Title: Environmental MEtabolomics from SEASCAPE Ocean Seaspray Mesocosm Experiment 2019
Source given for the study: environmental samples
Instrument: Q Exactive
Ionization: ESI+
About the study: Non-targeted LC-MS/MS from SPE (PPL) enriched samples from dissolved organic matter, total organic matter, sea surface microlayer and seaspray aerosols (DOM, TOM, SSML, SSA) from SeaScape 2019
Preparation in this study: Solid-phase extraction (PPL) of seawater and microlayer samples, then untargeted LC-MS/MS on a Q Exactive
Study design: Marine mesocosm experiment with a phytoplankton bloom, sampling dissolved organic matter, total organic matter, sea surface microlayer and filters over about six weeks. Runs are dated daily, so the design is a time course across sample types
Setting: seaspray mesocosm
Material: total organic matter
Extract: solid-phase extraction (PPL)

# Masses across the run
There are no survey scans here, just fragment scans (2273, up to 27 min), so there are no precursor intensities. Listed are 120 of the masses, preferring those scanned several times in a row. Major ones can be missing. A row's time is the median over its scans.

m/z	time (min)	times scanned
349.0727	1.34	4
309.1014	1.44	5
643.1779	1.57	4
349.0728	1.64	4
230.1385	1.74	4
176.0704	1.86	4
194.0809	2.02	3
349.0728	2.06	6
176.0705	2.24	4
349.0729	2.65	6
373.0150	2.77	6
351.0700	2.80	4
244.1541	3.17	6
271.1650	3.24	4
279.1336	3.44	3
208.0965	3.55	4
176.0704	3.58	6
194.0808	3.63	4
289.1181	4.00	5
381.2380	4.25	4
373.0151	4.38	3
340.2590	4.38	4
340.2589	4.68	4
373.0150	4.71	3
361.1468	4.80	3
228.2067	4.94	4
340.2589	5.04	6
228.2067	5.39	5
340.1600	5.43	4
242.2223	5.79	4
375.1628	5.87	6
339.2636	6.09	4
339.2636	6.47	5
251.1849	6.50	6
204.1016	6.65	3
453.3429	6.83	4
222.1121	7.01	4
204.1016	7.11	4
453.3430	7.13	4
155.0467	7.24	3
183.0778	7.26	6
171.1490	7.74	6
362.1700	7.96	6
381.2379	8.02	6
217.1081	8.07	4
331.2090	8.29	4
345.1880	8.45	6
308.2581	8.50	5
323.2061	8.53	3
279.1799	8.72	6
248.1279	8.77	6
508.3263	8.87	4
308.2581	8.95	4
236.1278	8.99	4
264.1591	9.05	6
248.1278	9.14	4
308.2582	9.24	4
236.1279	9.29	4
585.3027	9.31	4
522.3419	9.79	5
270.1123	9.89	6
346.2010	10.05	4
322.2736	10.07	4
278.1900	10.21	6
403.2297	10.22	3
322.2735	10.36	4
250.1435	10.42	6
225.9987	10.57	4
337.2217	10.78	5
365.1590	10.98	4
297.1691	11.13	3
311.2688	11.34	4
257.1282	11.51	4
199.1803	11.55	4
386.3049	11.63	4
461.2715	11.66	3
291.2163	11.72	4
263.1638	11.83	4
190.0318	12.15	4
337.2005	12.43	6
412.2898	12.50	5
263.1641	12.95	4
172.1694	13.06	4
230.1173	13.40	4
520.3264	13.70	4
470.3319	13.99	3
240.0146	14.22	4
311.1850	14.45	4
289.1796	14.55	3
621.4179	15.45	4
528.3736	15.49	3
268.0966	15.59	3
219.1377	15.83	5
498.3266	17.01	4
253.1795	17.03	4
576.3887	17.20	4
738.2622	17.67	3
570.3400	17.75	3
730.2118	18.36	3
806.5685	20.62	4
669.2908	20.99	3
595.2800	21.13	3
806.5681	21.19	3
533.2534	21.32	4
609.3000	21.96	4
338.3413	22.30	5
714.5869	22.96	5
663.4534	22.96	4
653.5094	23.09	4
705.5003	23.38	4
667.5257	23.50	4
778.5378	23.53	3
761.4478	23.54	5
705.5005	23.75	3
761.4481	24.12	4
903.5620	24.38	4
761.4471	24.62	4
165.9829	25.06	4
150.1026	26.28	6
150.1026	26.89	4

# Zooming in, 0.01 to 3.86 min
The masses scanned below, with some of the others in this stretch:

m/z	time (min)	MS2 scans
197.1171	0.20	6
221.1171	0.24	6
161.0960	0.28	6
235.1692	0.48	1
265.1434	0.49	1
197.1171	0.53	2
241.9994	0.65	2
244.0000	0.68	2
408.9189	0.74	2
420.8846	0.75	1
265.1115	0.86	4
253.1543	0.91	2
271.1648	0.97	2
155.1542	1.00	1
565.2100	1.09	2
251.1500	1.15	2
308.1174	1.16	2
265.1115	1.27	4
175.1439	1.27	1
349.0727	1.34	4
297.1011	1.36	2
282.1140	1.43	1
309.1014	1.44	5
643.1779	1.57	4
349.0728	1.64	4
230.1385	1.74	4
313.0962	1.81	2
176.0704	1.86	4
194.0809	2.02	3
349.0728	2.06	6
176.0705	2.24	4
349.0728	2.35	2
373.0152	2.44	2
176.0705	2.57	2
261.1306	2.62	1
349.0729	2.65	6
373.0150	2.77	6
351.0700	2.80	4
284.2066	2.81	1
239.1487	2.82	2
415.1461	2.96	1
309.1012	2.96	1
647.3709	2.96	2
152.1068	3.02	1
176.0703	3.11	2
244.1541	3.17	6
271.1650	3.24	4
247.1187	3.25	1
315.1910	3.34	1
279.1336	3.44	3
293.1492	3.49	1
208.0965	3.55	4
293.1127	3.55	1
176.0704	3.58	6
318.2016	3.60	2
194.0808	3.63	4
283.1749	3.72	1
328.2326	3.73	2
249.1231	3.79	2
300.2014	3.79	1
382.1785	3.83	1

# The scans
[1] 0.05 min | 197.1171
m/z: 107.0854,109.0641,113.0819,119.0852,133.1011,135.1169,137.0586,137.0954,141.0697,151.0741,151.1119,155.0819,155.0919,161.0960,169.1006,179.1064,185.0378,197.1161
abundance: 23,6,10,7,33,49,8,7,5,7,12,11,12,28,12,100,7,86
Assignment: Tentative: Loliolide (C11H16O3, [M+H]+), CC1(C)CC(O)CC2(C)OC(=O)C=C12, or a close isomer.
Peak formulas, by exact mass: 197.1161 = precursor; 179.1064 = C11H15O2+ (H2O lost); 161.0960 = C11H13O+ (2 H2O lost); 151.1119 = C10H15O+ (CH2O2 lost); 137.0954 = C9H13O+ (C2H4O2 lost); 137.0586 = C8H9O2+ (C3H8O lost); 135.1169 = C10H15+ (CH2O3 lost); 133.1011 = C10H13+ (CH2O2 + H2O lost); 119.0852 = C9H11+ (C2H6O3 lost); 109.0641 = C7H9O+ (C4H8O2 lost); 107.0854 = C8H11+ (C3H6O3 lost)

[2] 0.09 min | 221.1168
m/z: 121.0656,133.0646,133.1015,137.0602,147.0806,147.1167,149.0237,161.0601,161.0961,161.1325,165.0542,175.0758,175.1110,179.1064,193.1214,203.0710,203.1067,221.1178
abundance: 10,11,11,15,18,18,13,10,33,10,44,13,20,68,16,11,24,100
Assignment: The ion is C13H17O3+.
Peak formulas, by exact mass: 221.1178 = precursor; 203.1067 = C13H15O2+ (H2O lost); 193.1214 = C12H17O2+ (CO lost); 179.1064 = C11H15O2+ (C2H2O lost); 175.1110 = C12H15O+ (CH2O2 lost); 175.0758 = C11H11O2+ (C2H6O lost); 165.0542 = C9H9O3+ (C4H8 lost); 161.0961 = C11H13O+ (C2H4O2 lost); 161.0601 = C10H9O2+ (C3H8O lost); 149.0237 = C8H5O3+ (C5H12 lost); 147.1167 = C11H15+ (C2H2O3 lost); 147.0806 = C10H11O+ (C3H6O2 lost); 137.0602 = C8H9O2+ (C5H8O lost); 133.1015 = C10H13+ (C3H4O3 lost); 133.0646 = C9H9O+ (C4H8O2 lost); 121.0656 = C8H9O+

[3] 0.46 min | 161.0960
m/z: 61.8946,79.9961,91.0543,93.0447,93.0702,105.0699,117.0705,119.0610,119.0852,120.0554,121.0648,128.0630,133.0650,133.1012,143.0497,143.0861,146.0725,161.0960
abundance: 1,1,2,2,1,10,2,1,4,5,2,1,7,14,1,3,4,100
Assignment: The ion is C11H13O+. Possibly formed in the source.
Peak formulas, by exact mass: 161.0960 = precursor; 146.0725 = C10H10O+•; 143.0861 = C11H11+ (H2O lost); 133.1012 = C10H13+ (CO lost); 133.0650 = C9H9O+ (C2H4 lost); 121.0648 = C8H9O+ (C3H4 lost); 119.0852 = C9H11+ (C2H2O lost); 117.0705 = C9H9+ (C2H4O lost); 105.0699 = C8H9+ (C3H4O lost); 93.0702 = C7H9+ (C4H4O lost); 91.0543 = C7H7+ (C4H6O lost)

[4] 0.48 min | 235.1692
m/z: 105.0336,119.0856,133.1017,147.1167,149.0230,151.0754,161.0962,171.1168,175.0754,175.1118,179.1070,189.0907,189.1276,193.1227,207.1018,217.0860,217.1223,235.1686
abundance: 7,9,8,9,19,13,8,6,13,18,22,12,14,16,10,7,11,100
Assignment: The ion is C15H23O2+.
Peak formulas, by exact mass: 235.1686 = precursor; 193.1227 = C12H17O2+ (C3H6 lost); 189.1276 = C13H17O+ (C2H6O lost); 179.1070 = C11H15O2+ (C4H8 lost); 175.1118 = C12H15O+ (C3H8O lost); 171.1168 = C13H15+; 161.0962 = C11H13O+ (C4H10O lost); 151.0754 = C9H11O2+ (C6H12 lost); 147.1167 = C11H15+ (C4H8O2 lost); 133.1017 = C10H13+; 119.0856 = C9H11+; 105.0336 = C7H5O+

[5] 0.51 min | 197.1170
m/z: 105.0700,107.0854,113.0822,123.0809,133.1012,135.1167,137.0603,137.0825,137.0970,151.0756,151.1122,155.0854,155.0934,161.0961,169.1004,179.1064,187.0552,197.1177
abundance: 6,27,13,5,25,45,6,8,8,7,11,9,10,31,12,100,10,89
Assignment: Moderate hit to Loliolide, CC1(C)CC(O)CC2(C)OC(=O)C=C12; C11H16O3 as [M+H]+. The formula is firmer than the structure.
Peak formulas, by exact mass: 197.1177 = precursor; 179.1064 = C11H15O2+ (H2O lost); 161.0961 = C11H13O+ (2 H2O lost); 151.1122 = C10H15O+ (CH2O2 lost); 151.0756 = C9H11O2+ (C2H6O lost); 137.0603 = C8H9O2+ (C3H8O lost); 135.1167 = C10H15+ (CH2O3 lost); 133.1012 = C10H13+ (CH2O2 + H2O lost); 123.0809 = C8H11O+ (C3H6O2 lost); 107.0854 = C8H11+ (C3H6O3 lost); 105.0700 = C8H9+ (C3H8O3 lost)

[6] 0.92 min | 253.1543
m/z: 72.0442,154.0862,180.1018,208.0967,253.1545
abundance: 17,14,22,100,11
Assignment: Likely formula C13H20N2O3 ([M+H]+, ion C13H21N2O3+).
Ranked candidates for C13H20N2O3 [M+H]+: COc1ccc(OC(=O)N(C)C)c(CN(C)C)c1: 0.06; COc1ccc(CN(C)C)c(OC(=O)N(C)C)c1: 0.04; other: 0.90
Peak formulas, by exact mass: 253.1545 = precursor; 208.0967 = C11H14NO3+ (C2H7N lost); 180.1018 = C10H14NO2+ (C3H7NO lost); 154.0862 = C8H12NO2+ (C5H9NO lost); 72.0442 = C3H6NO+

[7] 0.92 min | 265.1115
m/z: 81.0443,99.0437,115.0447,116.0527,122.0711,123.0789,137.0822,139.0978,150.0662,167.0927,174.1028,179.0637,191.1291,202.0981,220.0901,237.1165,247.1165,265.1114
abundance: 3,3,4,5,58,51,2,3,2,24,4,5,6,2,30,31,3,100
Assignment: The ion is C12H17N4OS+.
Peak formulas, by exact mass: 265.1114 = precursor; 237.1165 = C11H17N4S+ (CO lost); 220.0901 = C11H14N3S+ (CH3NO lost); 191.1291 = C10H15N4+ (C2H2OS lost); 179.0637 = C9H11N2S+ (C3H6N2O lost); 174.1028 = C10H12N3+ (C2H5NOS lost); 167.0927 = C7H11N4O+ (C5H6S lost); 150.0662 = C7H8N3O+; 139.0978 = C6H11N4+; 137.0822 = C6H9N4+; 123.0789 = C6H9N3+•; 122.0711 = C6H8N3+; 116.0527 = C5H10NS+; 81.0443 = C4H5N2+

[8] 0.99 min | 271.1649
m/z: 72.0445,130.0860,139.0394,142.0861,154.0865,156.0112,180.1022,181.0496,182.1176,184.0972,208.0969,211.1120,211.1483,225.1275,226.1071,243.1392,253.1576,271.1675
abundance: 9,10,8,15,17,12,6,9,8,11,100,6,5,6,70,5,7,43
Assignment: Likely formula C13H22N2O4 ([M+H]+, ion C13H23N2O4+).
Peak formulas, by exact mass: 271.1675 = precursor; 226.1071 = C11H16NO4+ (C2H7N lost); 208.0969 = C11H14NO3+; 184.0972 = C9H14NO3+ (C4H9NO lost); 182.1176 = C10H16NO2+ (C3H7NO2 lost); 180.1022 = C10H14NO2+ (C3H9NO2 lost); 154.0865 = C8H12NO2+; 142.0861 = C7H12NO2+; 139.0394 = C7H7O3+; 130.0860 = C6H12NO2+; 72.0445 = C3H6NO+

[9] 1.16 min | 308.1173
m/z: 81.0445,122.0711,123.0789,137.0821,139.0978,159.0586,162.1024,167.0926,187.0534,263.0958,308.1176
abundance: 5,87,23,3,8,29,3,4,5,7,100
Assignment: The ion is C13H18N5O2S+.
Peak formulas, by exact mass: 308.1176 = precursor; 263.0958 = C12H15N4OS+ (CH3NO lost); 187.0534 = C7H11N2O2S+; 167.0926 = C7H11N4O+; 159.0586 = C6H11N2OS+; 139.0978 = C6H11N4+; 123.0789 = C6H9N3+•; 122.0711 = C6H8N3+; 81.0445 = C4H5N2+

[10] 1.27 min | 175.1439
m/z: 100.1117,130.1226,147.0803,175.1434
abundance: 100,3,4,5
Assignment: Likely formula C8H18N2O2 ([M+H]+, ion C8H19N2O2+). Likely class: Carboxylic acids and derivatives.
Ranked candidates for C8H18N2O2 [M+H]+: 3-amino-2-hydroxyoctanamide, CCCCCC(N)C(O)C(N)=O: 0.09; 6-aminohexyl 2-aminoacetate, NCCCCCCOC(=O)CN: 0.05; other: 0.86
Peak formulas, by exact mass: 175.1434 = precursor; 100.1117 = C6H14N+ (C2H5NO2 lost)

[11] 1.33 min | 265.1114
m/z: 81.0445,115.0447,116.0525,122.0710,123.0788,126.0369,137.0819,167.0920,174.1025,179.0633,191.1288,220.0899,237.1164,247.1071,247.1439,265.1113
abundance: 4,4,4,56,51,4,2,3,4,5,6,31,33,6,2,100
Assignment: The ion is C12H17N4OS+.
Peak formulas, by exact mass: 265.1113 = precursor; 237.1164 = C11H17N4S+ (CO lost); 220.0899 = C11H14N3S+ (CH3NO lost); 191.1288 = C10H15N4+ (C2H2OS lost); 179.0633 = C9H11N2S+ (C3H6N2O lost); 174.1025 = C10H12N3+ (C2H5NOS lost); 167.0920 = C7H11N4O+ (C5H6S lost); 137.0819 = C6H9N4+; 126.0369 = C6H8NS+; 123.0788 = C6H9N3+•; 122.0710 = C6H8N3+; 116.0525 = C5H10NS+; 81.0445 = C4H5N2+

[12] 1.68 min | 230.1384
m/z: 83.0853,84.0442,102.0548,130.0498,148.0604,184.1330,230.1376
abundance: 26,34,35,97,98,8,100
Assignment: [M+H]+ of C11H19NO4; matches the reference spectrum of O=C(O)CCC(NC1CCCCC1)C(=O)O.
Peak formulas, by exact mass: 230.1376 = precursor; 184.1330 = C10H18NO2+ (CH2O2 lost); 148.0604 = C5H10NO4+ (C6H10 lost); 130.0498 = C5H8NO3+; 102.0548 = C4H8NO2+; 84.0442 = C4H6NO+; 83.0853 = C6H11+

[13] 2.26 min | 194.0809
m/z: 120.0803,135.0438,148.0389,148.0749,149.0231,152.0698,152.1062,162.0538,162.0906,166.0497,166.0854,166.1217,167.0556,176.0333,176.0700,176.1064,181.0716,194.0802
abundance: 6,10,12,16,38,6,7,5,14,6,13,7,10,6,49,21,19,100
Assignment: Likely formula C10H11NO3 ([M+H]+, ion C10H12NO3+).
Peak formulas, by exact mass: 194.0802 = precursor; 176.0700 = C10H10NO2+ (H2O lost); 166.0854 = C9H12NO2+ (CO lost); 166.0497 = C8H8NO3+ (C2H4 lost); 152.0698 = C8H10NO2+ (C2H2O lost); 149.0231 = C8H5O3+ (C2H7N lost); 148.0749 = C9H10NO+ (CH2O2 lost); 148.0389 = C8H6NO2+ (C2H6O lost); 135.0438 = C8H7O2+ (C2H5NO lost); 120.0803 = C8H10N+ (C2H2O3 lost)

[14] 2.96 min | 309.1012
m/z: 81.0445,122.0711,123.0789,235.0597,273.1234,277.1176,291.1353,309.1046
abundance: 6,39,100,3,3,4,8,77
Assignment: Small ions: 122.0711 C6H8N3+, 81.0445 C4H5N2+. Formula candidates: C13H17N4O3S+ 0.20.

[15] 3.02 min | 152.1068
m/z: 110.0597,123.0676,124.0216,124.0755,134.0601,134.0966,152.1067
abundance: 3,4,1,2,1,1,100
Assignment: Likely formula C9H13NO ([M+H]+, ion C9H14NO+).
Peak formulas, by exact mass: 152.1067 = precursor; 134.0966 = C9H12N+ (H2O lost); 124.0755 = C7H10NO+ (C2H4 lost); 123.0676 = C7H9NO+•; 110.0597 = C6H8NO+ (C3H6 lost)

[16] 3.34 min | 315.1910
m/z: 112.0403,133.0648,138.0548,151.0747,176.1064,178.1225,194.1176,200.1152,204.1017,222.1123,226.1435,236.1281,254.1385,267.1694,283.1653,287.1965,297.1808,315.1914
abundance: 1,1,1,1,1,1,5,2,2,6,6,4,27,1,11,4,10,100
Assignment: Ion formula probably C15H27N2O5+.
Peak formulas, by exact mass: 315.1914 = precursor; 297.1808 = C15H25N2O4+ (H2O lost); 287.1965 = C14H27N2O4+ (CO lost); 283.1653 = C14H23N2O4+ (CH4O lost); 254.1385 = C13H20NO4+ (C2H7NO lost); 236.1281 = C13H18NO3+; 226.1435 = C12H20NO3+ (C3H7NO2 lost); 222.1123 = C12H16NO3+; 204.1017 = C12H14NO2+; 194.1176 = C11H16NO2+; 178.1225 = C11H16NO+

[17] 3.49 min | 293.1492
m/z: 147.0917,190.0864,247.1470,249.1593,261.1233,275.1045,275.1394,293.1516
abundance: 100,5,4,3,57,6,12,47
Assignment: The ion is C15H21N2O4+.
Peak formulas, by exact mass: 293.1516 = precursor; 275.1394 = C15H19N2O3+ (H2O lost); 261.1233 = C14H17N2O3+ (CH4O lost); 190.0864 = C11H12NO2+; 147.0917 = C9H11N2+

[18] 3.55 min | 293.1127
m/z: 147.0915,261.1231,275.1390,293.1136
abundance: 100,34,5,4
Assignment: Ion formula probably C14H17N2O5+.
Peak formulas, by exact mass: 293.1136 = precursor; 147.0915 = C9H11N2+

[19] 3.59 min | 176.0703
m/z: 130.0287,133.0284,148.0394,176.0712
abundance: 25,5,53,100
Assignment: [M+H]+ of C10H9NO2; best candidate, uncertain: 2-ethylisoindole-1,3-dione, CCN1C(=O)c2ccccc2C1=O.
Ranked candidates for C10H9NO2 [M+H]+: 2-ethylisoindole-1,3-dione, CCN1C(=O)c2ccccc2C1=O: 0.57; other: 0.43
Peak formulas, by exact mass: 176.0712 = precursor; 148.0394 = C8H6NO2+ (C2H4 lost); 133.0284 = C8H5O2+ (C2H5N lost)

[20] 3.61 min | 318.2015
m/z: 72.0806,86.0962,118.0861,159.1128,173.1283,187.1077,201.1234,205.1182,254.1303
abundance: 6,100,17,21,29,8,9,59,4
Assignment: Small ions: 173.1283 C8H17N2O2+, 159.1128 C7H15N2O2+, 118.0861 C5H12NO2+, 86.0962 C5H12N+, 72.0806 C4H10N+. Possible markers: 86.0962 (leucine or isoleucine immonium). Formula candidates: C14H28N3O5+ 0.39. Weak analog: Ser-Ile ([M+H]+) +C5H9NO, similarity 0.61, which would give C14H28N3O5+.

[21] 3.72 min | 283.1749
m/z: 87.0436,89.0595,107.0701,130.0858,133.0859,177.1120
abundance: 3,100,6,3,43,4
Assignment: Likely Hexaethylene glycol, OCCOCCOCCOCCOCCOCCO (C12H26O7, [M+H]+). Likely class: Organooxygen compounds.
Ranked candidates for C12H26O7 [M+H]+: Hexaethylene glycol, OCCOCCOCCOCCOCCOCCO: 0.73; other: 0.27
Peak formulas, by exact mass: 133.0859 = C6H13O3+; 107.0701 = C4H11O3+; 89.0595 = C4H9O2+

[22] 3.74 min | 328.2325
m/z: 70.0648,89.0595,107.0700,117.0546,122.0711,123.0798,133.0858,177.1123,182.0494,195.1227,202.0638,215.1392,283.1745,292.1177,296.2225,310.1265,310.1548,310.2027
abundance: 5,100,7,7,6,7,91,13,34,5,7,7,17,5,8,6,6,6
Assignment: Likely formula C14H30O7 ([M+NH4]+, ion C14H34NO7+).
Ranked candidates for C14H30O7 [M+NH4]+: CCOCCOCCOCCOCCOCCOCCO: 0.14; CCC(O)COCCOCCOCCOCCOCCO: 0.04; other: 0.82
Peak formulas, by exact mass: 283.1745 = C12H27O7+ (C2H7N lost); 195.1227 = C8H19O5+; 177.1123 = C8H17O4+; 133.0858 = C6H13O3+; 123.0798 = C8H11O+; 117.0546 = C5H9O3+; 107.0700 = C4H11O3+; 89.0595 = C4H9O2+

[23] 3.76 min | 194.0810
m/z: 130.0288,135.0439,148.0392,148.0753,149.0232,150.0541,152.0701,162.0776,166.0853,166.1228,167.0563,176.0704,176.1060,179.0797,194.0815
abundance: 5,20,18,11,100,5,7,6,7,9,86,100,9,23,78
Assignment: Likely formula C10H11NO3 ([M+H]+, ion C10H12NO3+).
Peak formulas, by exact mass: 194.0815 = precursor; 176.0704 = C10H10NO2+ (H2O lost); 166.0853 = C9H12NO2+ (CO lost); 152.0701 = C8H10NO2+ (C2H2O lost); 150.0541 = C8H8NO2+ (C2H4O lost); 149.0232 = C8H5O3+ (C2H7N lost); 148.0753 = C9H10NO+ (CH2O2 lost); 148.0392 = C8H6NO2+ (C2H6O lost); 135.0439 = C8H7O2+ (C2H5NO lost)

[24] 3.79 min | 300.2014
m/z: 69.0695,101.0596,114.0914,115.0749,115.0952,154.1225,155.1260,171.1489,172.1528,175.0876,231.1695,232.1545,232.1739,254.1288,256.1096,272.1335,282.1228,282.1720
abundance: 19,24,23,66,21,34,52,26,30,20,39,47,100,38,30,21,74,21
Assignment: Small ions: 171.1489 C9H19N2O+, 69.0695 C5H9+.

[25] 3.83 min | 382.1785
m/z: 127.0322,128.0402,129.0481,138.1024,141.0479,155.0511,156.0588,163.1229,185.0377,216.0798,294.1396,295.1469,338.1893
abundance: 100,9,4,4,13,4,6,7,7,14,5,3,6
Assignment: Small ions: 163.1229 C10H15N2+. Formula candidates: C18H28N3O4S+ 0.19.

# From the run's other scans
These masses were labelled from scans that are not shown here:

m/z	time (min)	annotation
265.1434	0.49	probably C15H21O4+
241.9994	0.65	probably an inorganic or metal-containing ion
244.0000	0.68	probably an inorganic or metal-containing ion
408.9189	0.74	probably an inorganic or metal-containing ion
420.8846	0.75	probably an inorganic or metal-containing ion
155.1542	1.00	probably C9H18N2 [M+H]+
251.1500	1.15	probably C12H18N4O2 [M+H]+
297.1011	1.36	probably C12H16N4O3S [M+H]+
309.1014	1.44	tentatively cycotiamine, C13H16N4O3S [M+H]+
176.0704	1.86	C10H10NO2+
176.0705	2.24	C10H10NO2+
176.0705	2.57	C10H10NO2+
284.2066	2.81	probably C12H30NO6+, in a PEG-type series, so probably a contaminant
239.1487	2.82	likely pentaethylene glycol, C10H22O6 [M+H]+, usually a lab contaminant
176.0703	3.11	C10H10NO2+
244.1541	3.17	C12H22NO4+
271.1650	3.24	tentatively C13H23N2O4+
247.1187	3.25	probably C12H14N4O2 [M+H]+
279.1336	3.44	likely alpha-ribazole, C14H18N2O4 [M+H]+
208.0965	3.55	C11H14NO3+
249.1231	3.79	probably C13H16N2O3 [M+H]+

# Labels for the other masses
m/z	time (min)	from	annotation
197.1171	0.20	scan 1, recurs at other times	tentatively Loliolide or an isomer, C11H16O3 [M+H]+ (perhaps background, or a peak's tail)
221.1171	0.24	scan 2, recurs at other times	C13H17O3+ (perhaps background, or a peak's tail)
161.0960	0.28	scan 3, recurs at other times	C11H13O+ (perhaps background, or a peak's tail)
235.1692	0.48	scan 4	C15H23O2+
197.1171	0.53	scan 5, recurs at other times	tentatively Loliolide or an isomer, C11H16O3 [M+H]+ (perhaps background, or a peak's tail)
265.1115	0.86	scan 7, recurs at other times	C12H17N4OS+ (perhaps background, or a peak's tail)
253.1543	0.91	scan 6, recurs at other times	probably C13H20N2O3 [M+H]+ (perhaps background, or a peak's tail)
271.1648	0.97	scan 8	probably C13H22N2O4 [M+H]+
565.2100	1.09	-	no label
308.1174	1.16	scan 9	C13H18N5O2S+
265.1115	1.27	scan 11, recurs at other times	C12H17N4OS+ (perhaps background, or a peak's tail)
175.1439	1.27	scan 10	probably C8H18N2O2 [M+H]+
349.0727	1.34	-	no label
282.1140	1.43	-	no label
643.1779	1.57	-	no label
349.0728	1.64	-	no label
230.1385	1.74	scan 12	putatively O=C(O)CCC(NC1CCCCC1)C(=O)O, C11H19NO4 [M+H]+
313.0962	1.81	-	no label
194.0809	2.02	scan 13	probably C10H11NO3 [M+H]+
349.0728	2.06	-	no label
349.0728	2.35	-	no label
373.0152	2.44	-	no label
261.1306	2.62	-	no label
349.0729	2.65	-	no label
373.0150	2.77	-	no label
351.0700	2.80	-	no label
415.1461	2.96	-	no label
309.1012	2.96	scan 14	no label
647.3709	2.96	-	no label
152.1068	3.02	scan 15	probably C9H13NO [M+H]+
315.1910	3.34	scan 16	tentatively C15H27N2O5+
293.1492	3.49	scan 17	C15H21N2O4+
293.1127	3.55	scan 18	tentatively C14H17N2O5+
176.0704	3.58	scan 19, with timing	tentatively 2-ethylisoindole-1,3-dione, C10H9NO2 [M+H]+, though it may just be [M+H-H2O]+ of the molecule that gives 194.0808 (C10H11NO3)
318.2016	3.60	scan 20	no label
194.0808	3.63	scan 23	probably C10H11NO3 [M+H]+
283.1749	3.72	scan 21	likely Hexaethylene glycol, C12H26O7 [M+H]+, usually a lab contaminant
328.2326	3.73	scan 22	probably C14H30O7 [M+NH4]+, in a PEG-type series, so probably a contaminant
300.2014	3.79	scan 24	no label
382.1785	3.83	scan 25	no label